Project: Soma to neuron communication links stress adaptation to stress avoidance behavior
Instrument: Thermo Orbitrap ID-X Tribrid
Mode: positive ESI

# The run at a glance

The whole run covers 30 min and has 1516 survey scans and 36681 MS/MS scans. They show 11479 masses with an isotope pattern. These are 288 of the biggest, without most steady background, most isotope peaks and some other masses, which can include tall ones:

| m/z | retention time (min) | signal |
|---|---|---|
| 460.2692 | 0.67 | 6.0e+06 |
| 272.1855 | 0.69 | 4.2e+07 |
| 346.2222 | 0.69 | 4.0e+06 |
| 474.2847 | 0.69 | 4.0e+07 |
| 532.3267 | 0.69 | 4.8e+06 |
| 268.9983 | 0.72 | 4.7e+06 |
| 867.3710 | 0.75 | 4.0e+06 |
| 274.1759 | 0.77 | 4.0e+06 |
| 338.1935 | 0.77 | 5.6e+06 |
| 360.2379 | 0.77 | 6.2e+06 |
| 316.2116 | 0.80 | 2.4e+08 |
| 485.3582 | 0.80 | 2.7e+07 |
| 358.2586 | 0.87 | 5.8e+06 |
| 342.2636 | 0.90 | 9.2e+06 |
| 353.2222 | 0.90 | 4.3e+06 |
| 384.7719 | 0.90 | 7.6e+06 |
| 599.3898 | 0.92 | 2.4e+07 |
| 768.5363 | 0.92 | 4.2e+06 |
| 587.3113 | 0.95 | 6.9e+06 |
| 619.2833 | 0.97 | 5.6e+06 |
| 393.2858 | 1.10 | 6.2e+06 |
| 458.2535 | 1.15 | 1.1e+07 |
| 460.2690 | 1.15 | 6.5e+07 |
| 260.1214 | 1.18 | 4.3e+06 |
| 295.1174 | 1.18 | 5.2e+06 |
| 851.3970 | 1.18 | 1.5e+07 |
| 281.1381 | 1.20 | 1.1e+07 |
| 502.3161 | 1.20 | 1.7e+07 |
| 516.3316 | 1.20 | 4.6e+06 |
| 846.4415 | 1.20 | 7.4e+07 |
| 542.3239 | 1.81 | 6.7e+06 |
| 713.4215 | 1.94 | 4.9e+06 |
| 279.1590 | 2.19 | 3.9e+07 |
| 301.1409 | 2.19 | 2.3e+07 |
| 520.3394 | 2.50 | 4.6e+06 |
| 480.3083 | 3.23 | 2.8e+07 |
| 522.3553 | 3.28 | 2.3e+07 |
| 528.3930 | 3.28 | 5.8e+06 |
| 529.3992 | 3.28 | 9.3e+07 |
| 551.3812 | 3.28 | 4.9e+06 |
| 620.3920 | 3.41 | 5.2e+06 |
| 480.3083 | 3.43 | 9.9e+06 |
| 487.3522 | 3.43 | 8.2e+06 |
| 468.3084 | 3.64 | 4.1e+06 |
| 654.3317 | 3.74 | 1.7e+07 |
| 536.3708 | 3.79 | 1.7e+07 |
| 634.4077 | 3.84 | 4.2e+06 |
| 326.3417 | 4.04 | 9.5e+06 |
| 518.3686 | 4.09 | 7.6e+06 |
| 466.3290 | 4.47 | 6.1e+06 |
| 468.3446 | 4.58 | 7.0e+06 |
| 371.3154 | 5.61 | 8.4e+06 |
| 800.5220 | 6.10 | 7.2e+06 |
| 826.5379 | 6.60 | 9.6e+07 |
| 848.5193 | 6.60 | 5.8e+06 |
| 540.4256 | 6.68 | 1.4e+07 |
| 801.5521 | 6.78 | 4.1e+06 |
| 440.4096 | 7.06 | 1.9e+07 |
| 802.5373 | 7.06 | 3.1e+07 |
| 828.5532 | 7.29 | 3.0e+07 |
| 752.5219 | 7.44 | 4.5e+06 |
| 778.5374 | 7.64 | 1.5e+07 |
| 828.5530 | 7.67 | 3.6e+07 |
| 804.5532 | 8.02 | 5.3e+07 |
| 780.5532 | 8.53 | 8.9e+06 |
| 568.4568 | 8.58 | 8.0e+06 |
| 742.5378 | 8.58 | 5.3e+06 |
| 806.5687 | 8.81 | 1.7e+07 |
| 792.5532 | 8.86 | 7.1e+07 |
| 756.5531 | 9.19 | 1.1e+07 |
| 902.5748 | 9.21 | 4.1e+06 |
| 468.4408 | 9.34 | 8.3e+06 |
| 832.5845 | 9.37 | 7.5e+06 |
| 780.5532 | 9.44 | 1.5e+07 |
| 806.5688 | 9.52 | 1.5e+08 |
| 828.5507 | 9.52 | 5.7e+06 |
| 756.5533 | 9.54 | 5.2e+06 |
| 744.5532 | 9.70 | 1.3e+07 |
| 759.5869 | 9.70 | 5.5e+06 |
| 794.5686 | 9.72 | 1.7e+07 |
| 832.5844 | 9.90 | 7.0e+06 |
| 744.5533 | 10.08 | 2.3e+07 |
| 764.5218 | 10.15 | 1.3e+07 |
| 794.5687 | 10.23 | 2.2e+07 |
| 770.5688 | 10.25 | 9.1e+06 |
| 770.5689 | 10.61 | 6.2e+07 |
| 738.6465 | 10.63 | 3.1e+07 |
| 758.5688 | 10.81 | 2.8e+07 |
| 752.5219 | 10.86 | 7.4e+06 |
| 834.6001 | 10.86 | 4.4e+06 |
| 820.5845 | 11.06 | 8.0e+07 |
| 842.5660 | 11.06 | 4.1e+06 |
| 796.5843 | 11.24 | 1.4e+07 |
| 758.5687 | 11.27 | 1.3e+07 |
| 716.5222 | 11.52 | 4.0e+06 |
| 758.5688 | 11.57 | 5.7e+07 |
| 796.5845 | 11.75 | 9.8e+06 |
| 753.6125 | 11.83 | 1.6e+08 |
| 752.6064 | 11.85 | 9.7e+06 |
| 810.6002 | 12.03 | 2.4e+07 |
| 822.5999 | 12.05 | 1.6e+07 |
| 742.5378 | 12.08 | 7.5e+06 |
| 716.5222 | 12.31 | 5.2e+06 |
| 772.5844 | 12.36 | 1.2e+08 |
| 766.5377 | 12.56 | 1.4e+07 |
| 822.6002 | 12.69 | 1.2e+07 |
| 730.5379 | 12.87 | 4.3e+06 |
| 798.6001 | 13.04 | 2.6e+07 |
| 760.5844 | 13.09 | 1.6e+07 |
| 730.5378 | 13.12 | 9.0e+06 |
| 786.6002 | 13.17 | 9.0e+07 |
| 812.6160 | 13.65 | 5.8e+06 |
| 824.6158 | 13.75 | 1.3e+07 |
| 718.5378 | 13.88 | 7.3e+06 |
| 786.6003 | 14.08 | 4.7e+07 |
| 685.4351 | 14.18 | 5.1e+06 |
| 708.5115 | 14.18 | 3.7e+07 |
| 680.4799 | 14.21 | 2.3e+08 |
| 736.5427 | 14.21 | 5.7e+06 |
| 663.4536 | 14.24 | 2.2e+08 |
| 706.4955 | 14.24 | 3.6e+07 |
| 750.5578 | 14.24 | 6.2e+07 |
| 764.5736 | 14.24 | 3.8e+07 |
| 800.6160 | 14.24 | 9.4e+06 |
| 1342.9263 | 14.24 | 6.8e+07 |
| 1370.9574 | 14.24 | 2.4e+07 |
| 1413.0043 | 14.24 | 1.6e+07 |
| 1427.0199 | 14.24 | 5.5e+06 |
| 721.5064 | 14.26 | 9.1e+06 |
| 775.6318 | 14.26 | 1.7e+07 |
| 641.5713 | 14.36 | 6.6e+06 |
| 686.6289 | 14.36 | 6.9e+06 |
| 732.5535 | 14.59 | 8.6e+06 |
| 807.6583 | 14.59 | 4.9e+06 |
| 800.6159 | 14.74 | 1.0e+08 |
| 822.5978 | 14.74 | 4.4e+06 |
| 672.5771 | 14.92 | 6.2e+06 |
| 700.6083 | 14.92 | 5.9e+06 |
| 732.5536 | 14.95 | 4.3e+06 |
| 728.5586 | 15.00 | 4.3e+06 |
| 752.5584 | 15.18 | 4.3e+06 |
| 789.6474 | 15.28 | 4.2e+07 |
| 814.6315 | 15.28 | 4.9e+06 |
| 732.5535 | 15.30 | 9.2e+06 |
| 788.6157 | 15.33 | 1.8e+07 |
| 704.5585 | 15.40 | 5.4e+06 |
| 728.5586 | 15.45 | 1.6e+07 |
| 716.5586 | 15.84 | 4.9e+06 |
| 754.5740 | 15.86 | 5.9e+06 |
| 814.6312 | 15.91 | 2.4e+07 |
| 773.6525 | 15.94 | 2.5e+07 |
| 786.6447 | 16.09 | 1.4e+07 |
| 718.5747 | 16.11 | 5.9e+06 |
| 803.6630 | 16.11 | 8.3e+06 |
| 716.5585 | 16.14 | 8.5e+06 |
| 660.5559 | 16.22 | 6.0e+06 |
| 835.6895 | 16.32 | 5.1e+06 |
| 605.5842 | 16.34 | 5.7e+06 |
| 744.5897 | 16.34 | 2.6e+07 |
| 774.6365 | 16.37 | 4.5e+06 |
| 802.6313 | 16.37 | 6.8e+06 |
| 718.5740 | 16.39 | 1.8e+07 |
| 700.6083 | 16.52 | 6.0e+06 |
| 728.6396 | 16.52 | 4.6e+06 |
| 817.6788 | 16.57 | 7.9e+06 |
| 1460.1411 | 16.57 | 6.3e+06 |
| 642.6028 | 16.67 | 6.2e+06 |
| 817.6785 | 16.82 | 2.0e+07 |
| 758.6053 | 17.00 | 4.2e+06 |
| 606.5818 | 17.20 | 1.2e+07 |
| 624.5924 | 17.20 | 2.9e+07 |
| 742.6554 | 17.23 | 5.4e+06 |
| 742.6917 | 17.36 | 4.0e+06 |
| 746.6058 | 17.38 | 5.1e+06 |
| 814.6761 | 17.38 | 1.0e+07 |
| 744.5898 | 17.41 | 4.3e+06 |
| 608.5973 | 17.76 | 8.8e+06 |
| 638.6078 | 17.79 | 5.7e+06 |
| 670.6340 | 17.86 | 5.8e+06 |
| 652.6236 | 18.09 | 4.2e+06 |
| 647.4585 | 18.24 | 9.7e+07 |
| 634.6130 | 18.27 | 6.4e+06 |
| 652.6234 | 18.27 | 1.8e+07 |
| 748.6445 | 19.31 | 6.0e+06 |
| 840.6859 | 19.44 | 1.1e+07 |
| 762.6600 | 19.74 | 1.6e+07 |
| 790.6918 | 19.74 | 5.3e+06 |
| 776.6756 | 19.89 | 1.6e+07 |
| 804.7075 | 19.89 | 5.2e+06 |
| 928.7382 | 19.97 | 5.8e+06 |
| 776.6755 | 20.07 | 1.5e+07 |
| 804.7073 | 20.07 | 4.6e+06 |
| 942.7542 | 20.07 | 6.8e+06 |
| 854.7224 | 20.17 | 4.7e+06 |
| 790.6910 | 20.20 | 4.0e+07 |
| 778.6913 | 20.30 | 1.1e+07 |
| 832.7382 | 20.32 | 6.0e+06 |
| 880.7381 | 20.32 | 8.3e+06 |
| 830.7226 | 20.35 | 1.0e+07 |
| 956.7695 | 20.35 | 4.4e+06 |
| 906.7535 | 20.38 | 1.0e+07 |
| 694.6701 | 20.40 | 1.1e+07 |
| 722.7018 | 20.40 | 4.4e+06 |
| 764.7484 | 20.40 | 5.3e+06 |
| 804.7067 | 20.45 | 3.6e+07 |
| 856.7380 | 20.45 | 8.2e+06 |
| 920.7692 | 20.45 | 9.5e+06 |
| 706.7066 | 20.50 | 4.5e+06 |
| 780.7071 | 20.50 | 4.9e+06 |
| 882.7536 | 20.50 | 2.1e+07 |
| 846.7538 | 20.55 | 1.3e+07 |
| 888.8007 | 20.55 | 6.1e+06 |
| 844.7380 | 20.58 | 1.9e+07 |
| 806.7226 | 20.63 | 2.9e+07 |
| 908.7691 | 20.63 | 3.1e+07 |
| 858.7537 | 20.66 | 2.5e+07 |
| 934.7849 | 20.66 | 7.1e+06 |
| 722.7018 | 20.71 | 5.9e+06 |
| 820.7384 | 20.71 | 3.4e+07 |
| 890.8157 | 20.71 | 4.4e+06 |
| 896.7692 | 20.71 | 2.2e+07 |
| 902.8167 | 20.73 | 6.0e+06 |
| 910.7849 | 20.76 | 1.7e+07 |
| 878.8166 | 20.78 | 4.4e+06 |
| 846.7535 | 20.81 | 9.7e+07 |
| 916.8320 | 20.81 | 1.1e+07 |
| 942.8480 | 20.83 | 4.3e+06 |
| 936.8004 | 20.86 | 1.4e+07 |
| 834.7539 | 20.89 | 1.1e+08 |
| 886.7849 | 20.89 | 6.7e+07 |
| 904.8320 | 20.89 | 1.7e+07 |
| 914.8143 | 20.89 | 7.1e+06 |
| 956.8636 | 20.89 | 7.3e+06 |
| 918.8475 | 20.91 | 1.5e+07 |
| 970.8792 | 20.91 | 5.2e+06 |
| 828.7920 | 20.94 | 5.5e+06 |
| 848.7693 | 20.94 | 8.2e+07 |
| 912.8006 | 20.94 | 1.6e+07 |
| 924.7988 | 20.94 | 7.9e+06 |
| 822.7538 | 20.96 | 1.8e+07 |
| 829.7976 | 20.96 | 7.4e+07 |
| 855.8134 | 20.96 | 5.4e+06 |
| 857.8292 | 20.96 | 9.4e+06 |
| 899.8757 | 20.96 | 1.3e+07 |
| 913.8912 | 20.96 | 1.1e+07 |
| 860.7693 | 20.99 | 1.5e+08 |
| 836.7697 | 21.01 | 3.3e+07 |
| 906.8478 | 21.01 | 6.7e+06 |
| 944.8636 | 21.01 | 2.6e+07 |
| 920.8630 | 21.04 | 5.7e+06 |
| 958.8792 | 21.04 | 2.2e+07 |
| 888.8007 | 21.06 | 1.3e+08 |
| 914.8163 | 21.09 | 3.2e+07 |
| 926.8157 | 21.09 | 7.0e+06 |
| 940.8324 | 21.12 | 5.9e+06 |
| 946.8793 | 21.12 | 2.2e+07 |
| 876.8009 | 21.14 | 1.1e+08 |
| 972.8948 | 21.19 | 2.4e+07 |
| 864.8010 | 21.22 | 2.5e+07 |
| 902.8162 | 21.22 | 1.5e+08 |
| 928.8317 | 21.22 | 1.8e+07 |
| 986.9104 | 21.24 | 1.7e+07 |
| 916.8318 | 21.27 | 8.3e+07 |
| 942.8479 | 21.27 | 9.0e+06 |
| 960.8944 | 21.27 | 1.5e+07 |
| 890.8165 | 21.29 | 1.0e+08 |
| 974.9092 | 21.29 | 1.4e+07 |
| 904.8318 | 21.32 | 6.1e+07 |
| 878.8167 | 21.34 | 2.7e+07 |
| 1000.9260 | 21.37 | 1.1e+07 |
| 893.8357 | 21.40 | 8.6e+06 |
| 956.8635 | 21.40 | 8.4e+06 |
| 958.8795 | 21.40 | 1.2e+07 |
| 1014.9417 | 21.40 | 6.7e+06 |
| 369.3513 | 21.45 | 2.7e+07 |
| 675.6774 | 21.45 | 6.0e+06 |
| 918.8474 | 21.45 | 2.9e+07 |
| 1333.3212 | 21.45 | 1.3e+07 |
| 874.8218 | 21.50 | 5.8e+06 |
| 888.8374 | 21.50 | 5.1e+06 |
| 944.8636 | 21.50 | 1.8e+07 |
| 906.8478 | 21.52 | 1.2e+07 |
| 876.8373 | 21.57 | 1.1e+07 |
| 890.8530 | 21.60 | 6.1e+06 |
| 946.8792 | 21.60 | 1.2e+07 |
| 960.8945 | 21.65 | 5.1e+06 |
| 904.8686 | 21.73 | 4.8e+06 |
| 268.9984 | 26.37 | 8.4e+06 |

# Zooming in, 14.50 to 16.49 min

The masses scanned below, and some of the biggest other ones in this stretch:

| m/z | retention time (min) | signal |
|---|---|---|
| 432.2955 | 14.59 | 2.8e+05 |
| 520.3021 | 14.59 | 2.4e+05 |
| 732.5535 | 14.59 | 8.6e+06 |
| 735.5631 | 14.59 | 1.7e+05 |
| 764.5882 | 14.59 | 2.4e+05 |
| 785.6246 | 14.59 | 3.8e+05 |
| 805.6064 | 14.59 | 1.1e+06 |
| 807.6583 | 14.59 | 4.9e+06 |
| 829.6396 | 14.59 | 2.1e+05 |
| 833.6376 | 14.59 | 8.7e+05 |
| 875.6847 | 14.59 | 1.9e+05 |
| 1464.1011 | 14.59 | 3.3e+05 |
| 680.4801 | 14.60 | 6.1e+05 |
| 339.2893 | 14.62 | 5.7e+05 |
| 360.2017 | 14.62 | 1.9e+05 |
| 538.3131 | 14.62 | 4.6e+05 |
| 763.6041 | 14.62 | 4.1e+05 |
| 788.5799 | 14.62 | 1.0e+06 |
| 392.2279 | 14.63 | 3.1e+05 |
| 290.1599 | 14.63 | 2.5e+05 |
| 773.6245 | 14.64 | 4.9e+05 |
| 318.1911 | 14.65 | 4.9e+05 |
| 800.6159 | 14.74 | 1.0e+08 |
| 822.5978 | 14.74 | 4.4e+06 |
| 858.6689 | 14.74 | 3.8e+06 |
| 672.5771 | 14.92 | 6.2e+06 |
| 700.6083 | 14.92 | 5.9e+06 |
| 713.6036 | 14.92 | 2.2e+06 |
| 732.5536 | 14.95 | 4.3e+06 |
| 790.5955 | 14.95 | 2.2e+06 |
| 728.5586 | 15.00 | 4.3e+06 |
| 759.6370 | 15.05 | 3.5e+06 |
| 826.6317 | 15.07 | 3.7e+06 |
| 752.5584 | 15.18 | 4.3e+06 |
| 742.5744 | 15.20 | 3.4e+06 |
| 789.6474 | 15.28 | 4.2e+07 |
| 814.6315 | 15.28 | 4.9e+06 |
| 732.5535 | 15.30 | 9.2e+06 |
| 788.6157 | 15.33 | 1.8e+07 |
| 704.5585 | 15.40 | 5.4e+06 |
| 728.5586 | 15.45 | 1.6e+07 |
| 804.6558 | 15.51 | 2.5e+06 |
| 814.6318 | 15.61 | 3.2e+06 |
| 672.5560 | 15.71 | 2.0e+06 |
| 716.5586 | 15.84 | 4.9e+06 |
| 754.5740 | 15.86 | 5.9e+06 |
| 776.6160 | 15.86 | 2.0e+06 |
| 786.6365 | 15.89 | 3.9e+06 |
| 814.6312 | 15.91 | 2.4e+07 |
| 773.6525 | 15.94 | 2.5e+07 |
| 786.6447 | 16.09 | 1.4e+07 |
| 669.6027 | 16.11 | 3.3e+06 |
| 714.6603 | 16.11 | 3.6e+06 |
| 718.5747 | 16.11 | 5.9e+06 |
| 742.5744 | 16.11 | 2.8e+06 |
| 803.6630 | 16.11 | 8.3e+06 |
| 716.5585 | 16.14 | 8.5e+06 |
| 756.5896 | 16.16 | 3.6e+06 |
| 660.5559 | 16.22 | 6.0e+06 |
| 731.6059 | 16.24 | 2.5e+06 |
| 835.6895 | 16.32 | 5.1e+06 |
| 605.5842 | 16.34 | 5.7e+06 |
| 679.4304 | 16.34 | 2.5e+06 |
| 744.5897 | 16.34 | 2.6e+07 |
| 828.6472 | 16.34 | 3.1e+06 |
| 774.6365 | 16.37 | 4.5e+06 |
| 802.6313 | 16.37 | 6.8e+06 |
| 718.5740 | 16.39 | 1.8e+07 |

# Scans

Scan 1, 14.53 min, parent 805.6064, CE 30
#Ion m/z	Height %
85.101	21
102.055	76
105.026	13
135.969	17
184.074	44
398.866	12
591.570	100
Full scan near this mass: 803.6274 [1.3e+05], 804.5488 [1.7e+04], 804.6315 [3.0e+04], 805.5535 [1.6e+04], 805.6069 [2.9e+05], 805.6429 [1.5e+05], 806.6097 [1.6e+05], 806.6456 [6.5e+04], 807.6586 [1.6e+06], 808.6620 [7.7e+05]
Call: Best ion formula, uncertain: C43H86N2O9P+. This ion alone may not settle the call.
Assigned peaks:
- 85.101: C6H13+
- 102.055: C4H8NO2+
- 591.570: C39H75O3+

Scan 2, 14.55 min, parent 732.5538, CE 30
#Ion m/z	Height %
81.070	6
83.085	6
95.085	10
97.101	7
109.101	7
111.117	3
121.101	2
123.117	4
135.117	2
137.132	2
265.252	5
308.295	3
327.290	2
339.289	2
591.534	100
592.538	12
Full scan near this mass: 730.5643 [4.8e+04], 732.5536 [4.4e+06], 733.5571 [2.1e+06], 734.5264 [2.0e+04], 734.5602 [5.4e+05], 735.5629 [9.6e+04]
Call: Fragments are those of a phosphatidylethanolamine. Mass fits PE 35:1, C40H78NO8P, as [M+H]+.
Assigned peaks:
- 81.070: C6H9+
- 83.085: C6H11+
- 95.085: C7H11+
- 97.101: C7H13+
- 109.101: C8H13+
- 123.117: C9H15+
- 265.252: C18H33O+
- 591.534: C38H71O4+

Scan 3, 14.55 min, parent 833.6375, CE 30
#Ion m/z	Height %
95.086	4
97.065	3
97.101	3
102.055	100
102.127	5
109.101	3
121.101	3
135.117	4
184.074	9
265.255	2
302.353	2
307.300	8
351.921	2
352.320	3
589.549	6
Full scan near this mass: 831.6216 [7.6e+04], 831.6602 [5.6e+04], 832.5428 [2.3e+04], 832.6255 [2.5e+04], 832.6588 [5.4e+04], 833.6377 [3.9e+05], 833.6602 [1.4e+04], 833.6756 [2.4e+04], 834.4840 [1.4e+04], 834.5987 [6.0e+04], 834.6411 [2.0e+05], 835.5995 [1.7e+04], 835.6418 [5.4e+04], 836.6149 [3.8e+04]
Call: Low-mass fragments fit 102.127 C6H16N+, 102.055 C4H8NO2+. Formula: undetermined. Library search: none.

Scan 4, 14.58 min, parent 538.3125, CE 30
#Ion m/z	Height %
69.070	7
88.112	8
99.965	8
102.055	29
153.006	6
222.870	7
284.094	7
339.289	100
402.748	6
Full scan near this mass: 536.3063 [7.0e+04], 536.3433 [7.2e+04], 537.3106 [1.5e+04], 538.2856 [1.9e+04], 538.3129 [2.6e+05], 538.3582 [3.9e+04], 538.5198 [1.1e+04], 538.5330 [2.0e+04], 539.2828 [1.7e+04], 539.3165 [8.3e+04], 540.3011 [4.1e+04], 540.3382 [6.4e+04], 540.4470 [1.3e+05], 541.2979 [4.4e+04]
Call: Low-mass fragments fit 102.055 C4H8NO2+, 88.112 C5H14N+, 69.070 C5H9+. Formula candidates: C27H44N3O8+, score 0.19. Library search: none.

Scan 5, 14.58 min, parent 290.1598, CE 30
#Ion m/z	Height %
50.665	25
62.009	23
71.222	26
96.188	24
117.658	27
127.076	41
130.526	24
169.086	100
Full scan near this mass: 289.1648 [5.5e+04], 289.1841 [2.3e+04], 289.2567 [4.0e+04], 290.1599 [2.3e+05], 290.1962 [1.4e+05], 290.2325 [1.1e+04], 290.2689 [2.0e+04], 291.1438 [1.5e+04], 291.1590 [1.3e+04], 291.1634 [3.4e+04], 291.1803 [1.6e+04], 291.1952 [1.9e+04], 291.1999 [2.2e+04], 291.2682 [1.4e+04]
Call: Best ion formula, uncertain: C13H24NO6+. Much of the strong signal is not assigned to this ion.

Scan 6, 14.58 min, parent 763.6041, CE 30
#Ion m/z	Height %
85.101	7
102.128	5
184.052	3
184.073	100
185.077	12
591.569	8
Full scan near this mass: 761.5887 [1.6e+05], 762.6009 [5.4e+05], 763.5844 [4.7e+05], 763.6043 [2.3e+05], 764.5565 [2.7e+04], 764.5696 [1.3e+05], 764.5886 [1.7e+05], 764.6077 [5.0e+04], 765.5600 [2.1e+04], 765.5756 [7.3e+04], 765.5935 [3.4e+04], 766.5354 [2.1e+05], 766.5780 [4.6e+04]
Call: [M+H]+ of PC 34:0, C42H84NO8P. What was isolated is the M+1 isotope of that ion. The spectrum may be mixed.

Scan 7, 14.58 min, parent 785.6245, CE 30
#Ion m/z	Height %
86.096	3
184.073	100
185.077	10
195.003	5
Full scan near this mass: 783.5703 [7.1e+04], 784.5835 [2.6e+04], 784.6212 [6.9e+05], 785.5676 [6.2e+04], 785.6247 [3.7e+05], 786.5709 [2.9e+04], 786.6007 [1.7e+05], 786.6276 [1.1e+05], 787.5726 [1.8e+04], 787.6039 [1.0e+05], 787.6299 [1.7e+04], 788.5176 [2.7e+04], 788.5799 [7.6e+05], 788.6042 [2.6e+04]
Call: Best ion formula, uncertain: C45H87NO7P+.

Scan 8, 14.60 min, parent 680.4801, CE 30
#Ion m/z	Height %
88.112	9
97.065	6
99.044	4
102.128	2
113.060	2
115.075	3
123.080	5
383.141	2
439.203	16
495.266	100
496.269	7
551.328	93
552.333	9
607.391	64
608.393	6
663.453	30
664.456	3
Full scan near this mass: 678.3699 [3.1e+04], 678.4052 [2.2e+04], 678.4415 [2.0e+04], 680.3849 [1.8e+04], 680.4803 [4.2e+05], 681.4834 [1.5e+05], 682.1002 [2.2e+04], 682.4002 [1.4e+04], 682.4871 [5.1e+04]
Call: Likely Tris(2,4-di-tert-butylphenyl)phosphate, CC(C)(C)c1ccc(OP(=O)(Oc2ccc(C(C)(C)C)cc2C(C)(C)C)Oc2ccc(C(C)(C)C)cc2C(C)(C)C)c(C(C)(C)C)c1 (C42H63O4P, [M+NH4]+).
Assigned peaks:
- 97.065: C6H9O+
- 123.080: C8H11O+
- 439.203: C26H32O4P+
- 495.266: C30H40O4P+
- 551.328: C34H48O4P+
- 607.391: C38H56O4P+
- 663.453: C42H64O4P+
Candidates for C42H63O4P [M+NH4]+, with the chance of each:
- Tris(2,4-di-tert-butylphenyl)phosphate, CC(C)(C)c1ccc(OP(=O)(Oc2ccc(C(C)(C)C)cc2C(C)(C)C)Oc2ccc(C(C)(C)C)cc2C(C)(C)C)c(C(C)(C)C)c1 (0.83)
- other (0.17)

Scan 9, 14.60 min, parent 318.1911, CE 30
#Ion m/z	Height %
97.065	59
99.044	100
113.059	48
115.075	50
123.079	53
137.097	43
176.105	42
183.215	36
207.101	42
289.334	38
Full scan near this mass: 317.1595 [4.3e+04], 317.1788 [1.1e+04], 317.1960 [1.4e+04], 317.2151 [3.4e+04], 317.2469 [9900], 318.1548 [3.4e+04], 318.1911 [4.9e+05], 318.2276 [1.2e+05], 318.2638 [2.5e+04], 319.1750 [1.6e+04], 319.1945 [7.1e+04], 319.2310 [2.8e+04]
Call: Ion C15H28NO6+, likely [M+NH4]+ of C15H24O6; structure open. A better scan would help confirm this.
Assigned peaks:
- 97.065: C6H9O+
- 99.044: C5H7O2+
- 113.059: C6H9O2+
- 115.075: C6H11O2+
- 123.079: C8H11O+
- 137.097: C9H13O+
- 207.101: C12H15O3+

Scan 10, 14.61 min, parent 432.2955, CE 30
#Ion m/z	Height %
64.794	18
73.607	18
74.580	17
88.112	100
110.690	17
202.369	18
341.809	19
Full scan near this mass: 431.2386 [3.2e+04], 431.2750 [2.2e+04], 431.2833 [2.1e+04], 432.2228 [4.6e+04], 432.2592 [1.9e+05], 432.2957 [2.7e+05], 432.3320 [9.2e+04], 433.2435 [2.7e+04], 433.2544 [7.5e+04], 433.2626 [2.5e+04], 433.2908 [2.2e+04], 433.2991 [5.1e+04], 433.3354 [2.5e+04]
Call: Best ion formula, uncertain: C22H42NO7+. A better scan would help confirm this. Much of the strong signal is not assigned to this ion. The spectrum may be mixed.

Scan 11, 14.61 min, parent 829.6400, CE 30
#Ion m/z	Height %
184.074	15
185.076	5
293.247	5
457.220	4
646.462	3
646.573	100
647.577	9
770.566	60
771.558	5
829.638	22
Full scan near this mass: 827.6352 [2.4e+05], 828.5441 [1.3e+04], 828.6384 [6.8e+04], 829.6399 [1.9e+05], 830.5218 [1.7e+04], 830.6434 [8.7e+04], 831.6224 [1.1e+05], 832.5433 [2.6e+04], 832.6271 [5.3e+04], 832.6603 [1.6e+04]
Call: Ion C44H91N2NaO8P+, likely [M+Na]+ of C44H91N2O8P; structure open. Likely class: Sphingolipids.
Assigned peaks:
- 293.247: C19H33O2+
- 646.573: C39H77NNaO4+
- 770.566: C41H82NNaO8P+
- 829.638: C44H91N2NaO8P+ precursor

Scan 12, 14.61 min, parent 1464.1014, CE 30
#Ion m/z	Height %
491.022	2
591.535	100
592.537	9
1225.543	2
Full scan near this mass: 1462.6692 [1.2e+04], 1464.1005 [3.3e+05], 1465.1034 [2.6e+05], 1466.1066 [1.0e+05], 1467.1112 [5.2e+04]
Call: Comes out with scan 2, and the two masses fit one molecule, C40H78NO8P, as [M+H]+ there and [2M+H]+ here. That would make the ion C80H157N2O16P2+.

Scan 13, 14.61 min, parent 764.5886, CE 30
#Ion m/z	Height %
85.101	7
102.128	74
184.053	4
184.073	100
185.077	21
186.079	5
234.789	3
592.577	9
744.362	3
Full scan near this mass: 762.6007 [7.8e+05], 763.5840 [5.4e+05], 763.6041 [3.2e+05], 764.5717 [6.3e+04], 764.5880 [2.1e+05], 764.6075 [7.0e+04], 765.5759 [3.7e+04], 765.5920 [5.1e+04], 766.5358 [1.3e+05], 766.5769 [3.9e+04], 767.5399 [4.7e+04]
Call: Low-mass fragments fit 102.128 C6H16N+, 85.101 C6H13+. Formula: undetermined. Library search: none.

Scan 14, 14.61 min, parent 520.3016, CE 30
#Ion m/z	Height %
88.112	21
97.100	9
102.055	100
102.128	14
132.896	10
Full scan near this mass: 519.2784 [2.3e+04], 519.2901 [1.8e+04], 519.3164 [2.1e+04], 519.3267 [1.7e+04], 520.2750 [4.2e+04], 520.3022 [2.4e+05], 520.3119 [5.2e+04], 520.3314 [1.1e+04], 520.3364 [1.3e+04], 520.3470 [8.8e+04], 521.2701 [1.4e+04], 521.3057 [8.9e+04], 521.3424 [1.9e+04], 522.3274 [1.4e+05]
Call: Low-mass fragments fit 102.128 C6H16N+, 102.055 C4H8NO2+, 88.112 C5H14N+. Formula candidates: C27H42N3O7+, score 0.35. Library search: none.

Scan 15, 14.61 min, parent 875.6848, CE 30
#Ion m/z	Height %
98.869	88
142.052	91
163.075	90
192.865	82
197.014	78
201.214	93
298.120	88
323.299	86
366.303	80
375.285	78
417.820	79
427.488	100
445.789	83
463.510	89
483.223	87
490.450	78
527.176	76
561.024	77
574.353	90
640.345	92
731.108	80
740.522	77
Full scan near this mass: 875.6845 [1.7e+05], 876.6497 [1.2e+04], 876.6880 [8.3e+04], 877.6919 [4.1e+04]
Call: Best ion formula, uncertain: C48H96N2O9P+. A better scan would help confirm this. Much of the strong signal is not assigned to this ion.

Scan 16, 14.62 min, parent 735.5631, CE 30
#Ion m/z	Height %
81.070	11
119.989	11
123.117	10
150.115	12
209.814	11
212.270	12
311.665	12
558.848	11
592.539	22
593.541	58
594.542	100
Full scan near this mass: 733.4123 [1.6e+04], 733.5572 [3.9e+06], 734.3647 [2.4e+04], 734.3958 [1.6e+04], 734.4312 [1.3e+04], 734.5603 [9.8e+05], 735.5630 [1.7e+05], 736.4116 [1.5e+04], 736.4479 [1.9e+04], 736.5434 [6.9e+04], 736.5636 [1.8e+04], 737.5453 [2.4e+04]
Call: Best ion formula, uncertain: C39H80N2O8P+. This ion alone may not settle the call.

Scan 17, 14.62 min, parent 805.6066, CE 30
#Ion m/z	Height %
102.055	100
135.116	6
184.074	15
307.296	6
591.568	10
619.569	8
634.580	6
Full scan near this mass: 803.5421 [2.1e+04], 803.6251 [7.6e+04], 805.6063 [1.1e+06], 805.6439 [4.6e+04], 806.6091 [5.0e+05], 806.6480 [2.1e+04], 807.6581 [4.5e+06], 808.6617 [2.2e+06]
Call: Best ion formula, uncertain: C43H86N2O9P+. This ion alone may not settle the call.
Assigned peaks:
- 102.055: C4H8NO2+
- 135.116: C10H15+
- 184.074: C5H15NO4P+

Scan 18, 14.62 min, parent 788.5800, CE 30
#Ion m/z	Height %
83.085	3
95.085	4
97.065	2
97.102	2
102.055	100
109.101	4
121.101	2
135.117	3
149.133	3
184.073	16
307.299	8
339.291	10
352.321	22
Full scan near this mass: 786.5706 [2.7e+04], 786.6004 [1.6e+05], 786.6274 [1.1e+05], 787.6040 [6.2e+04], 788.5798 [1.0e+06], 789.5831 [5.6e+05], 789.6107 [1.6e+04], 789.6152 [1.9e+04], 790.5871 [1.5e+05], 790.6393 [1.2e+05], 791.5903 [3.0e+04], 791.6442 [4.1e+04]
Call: Best ion formula, uncertain: C43H83NO9P+.
Assigned peaks:
- 95.085: C7H11+
- 102.055: C4H8NO2+
- 184.073: C5H15NO4P+
- 307.299: C21H39O+
- 352.321: C22H42NO2+

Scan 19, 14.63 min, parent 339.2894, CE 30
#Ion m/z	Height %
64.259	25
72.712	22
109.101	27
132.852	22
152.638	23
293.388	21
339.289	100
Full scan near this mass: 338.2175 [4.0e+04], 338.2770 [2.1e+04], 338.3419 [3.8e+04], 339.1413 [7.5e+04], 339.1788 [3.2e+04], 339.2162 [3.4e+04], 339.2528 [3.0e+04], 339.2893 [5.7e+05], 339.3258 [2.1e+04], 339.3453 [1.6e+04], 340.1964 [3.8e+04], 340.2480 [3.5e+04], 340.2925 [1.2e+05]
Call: Ion formula C21H39O3+; adduct and structure open. A better scan would help confirm this.

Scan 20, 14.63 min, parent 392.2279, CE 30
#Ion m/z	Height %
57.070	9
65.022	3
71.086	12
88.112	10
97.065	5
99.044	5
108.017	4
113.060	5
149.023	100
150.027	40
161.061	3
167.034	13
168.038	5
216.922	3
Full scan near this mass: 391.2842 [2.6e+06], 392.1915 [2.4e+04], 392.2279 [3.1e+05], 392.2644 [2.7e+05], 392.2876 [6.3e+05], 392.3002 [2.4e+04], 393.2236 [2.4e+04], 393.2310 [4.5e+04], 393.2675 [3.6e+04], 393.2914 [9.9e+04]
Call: Best ion formula, uncertain: C18H34NO8+. The call may need more than this one scan. The spectrum may be mixed.
Assigned peaks:
- 57.070: C4H9+
- 71.086: C5H11+
- 97.065: C6H9O+
- 99.044: C5H7O2+
- 113.060: C6H9O2+
- 149.023: C8H5O3+
- 167.034: C8H7O4+

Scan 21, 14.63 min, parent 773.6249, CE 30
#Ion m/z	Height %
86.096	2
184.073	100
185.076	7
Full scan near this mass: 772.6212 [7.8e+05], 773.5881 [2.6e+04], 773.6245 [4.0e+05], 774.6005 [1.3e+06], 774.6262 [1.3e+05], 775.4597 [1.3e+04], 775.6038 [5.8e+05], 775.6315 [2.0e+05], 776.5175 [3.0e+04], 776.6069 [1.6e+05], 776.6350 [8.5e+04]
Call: Probably PC O-36:2, C44H86NO7P, as [M+H]+. What was isolated is the M+1 isotope of that ion.

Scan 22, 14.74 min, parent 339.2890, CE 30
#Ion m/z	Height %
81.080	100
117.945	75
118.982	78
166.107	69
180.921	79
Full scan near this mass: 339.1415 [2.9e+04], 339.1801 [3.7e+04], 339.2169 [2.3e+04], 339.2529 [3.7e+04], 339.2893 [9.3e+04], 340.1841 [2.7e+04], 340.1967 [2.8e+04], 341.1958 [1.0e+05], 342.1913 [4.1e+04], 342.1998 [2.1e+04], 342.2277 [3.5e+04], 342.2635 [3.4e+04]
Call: Ion formula C21H39O3+; adduct and structure open. A better scan would help confirm this. Much of the strong signal is not assigned to this ion. The spectrum may be mixed.

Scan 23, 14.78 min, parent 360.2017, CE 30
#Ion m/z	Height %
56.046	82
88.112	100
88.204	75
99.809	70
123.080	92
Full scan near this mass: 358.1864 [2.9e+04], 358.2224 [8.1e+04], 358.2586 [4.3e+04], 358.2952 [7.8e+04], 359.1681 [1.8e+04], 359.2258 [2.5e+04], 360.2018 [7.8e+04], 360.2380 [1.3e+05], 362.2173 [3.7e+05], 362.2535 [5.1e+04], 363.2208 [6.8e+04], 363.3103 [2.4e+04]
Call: Best ion formula, uncertain: C17H30NO7+. This ion alone may not settle the call. The spectrum may be mixed.

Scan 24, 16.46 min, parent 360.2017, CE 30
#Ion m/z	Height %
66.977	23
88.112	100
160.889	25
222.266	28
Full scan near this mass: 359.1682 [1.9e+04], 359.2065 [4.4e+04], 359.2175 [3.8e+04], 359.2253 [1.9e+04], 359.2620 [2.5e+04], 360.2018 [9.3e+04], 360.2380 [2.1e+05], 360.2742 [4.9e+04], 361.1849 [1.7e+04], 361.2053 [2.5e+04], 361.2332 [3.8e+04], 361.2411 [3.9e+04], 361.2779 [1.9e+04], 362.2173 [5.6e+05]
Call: Best ion formula, uncertain: C17H30NO7+. This ion alone may not settle the call. The spectrum may be mixed.
Assigned peaks:
- 88.112: C5H14N+

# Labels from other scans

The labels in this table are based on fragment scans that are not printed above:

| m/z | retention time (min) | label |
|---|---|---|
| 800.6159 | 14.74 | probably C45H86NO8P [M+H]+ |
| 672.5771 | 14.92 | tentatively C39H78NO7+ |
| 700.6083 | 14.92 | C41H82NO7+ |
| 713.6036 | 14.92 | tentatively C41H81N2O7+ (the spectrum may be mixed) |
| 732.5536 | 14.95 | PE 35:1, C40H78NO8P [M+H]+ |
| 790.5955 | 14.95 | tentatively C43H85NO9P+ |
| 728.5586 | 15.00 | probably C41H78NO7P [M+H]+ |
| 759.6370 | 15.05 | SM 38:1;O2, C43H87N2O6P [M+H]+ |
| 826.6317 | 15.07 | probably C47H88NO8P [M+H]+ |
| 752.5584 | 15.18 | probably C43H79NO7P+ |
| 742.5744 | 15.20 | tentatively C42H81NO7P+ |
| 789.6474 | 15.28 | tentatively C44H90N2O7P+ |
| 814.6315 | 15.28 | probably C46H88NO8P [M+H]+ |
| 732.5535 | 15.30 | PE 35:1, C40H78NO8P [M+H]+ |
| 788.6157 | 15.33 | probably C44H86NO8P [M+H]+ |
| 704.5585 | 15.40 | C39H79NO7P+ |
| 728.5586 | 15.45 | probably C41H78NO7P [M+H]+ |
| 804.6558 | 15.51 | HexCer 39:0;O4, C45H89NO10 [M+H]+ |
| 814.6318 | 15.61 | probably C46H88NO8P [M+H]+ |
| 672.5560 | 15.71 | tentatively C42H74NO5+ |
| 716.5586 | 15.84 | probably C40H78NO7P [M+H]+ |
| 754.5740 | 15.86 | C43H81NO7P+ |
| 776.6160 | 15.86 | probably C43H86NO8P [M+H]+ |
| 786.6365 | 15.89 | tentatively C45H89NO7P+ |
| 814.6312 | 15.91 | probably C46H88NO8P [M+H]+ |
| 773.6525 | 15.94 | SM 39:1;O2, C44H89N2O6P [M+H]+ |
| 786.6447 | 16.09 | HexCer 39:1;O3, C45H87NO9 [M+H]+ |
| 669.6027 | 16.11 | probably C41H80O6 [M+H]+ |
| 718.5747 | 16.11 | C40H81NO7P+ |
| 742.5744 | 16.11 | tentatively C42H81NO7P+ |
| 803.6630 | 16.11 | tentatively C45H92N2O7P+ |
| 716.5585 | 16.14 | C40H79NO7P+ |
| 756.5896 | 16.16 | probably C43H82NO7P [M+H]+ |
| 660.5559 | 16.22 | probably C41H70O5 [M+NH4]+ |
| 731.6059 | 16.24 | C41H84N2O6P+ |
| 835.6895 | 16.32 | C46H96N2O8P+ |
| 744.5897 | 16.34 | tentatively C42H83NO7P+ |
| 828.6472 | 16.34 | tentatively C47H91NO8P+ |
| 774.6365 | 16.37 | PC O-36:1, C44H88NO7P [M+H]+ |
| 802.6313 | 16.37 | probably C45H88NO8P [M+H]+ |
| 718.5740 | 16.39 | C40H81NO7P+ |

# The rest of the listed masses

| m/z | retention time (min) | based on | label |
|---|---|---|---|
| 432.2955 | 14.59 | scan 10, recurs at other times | tentatively C22H42NO7+ (the spectrum may be mixed) (perhaps background, or a peak's tail) |
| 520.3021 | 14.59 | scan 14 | not assigned |
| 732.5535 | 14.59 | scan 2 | PE 35:1, C40H78NO8P [M+H]+ |
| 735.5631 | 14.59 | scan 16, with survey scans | probably an isotope peak of 732.5535, and not the ion that its scan alone suggests |
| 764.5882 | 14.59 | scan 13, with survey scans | probably an isotope peak of 763.5841 |
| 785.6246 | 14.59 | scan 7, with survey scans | probably an isotope peak of 784.6212 |
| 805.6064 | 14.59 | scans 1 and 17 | tentatively C43H86N2O9P+ |
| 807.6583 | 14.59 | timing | probably [M+H]+ of the molecule that gives 829.6396 (C44H91N2O8P) |
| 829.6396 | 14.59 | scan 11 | probably C44H91N2O8P [M+Na]+ |
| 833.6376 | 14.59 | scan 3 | not assigned |
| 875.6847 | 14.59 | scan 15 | tentatively C48H96N2O9P+ (the spectrum may be mixed) |
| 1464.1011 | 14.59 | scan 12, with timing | probably [2M+H]+ of the molecule that gives 732.5535 (PE 35:1) |
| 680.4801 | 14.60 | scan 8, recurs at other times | likely Tris(2,4-di-tert-butylphenyl)phosphate, C42H63O4P [M+NH4]+, usually a lab contaminant (perhaps background, or a peak's tail) |
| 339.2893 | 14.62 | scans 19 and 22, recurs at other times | probably C21H39O3+ (perhaps background, or a peak's tail) |
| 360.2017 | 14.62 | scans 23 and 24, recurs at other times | tentatively C17H30NO7+ (the spectrum may be mixed) (perhaps background, or a peak's tail) |
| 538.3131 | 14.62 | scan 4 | not assigned |
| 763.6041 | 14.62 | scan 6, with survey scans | probably an isotope peak of 762.6007 |
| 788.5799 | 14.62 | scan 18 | tentatively C43H83NO9P+ |
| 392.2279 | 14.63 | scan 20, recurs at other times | tentatively C18H34NO8+ (the spectrum may be mixed) (perhaps background, or a peak's tail) |
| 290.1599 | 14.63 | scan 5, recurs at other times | tentatively C13H24NO6+ (the spectrum may be mixed) (perhaps background, or a peak's tail) |
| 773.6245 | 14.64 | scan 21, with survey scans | probably an isotope peak of 772.6213 |
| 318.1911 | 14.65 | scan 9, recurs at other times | probably C15H24O6 [M+NH4]+ (perhaps background, or a peak's tail) |
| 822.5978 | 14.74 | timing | probably [M+Na]+ of the molecule that gives 800.6159 (C45H86NO8P) |
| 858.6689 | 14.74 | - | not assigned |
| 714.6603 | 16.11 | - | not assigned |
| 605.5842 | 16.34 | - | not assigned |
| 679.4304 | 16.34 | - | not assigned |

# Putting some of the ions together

- At 14.59 min, 2 masses probably come from one molecule, PE 35:1 (C40H78NO8P): 732.5535 [M+H]+ and 1464.1011 [2M+H]+.
- At 14.59 min, 2 masses probably come from one molecule, C44H91N2O8P: 829.6396 [M+Na]+ and 807.6583 [M+H]+.
- At 14.74 min, 2 masses probably come from one molecule, C45H86NO8P: 800.6159 [M+H]+ and 822.5978 [M+Na]+.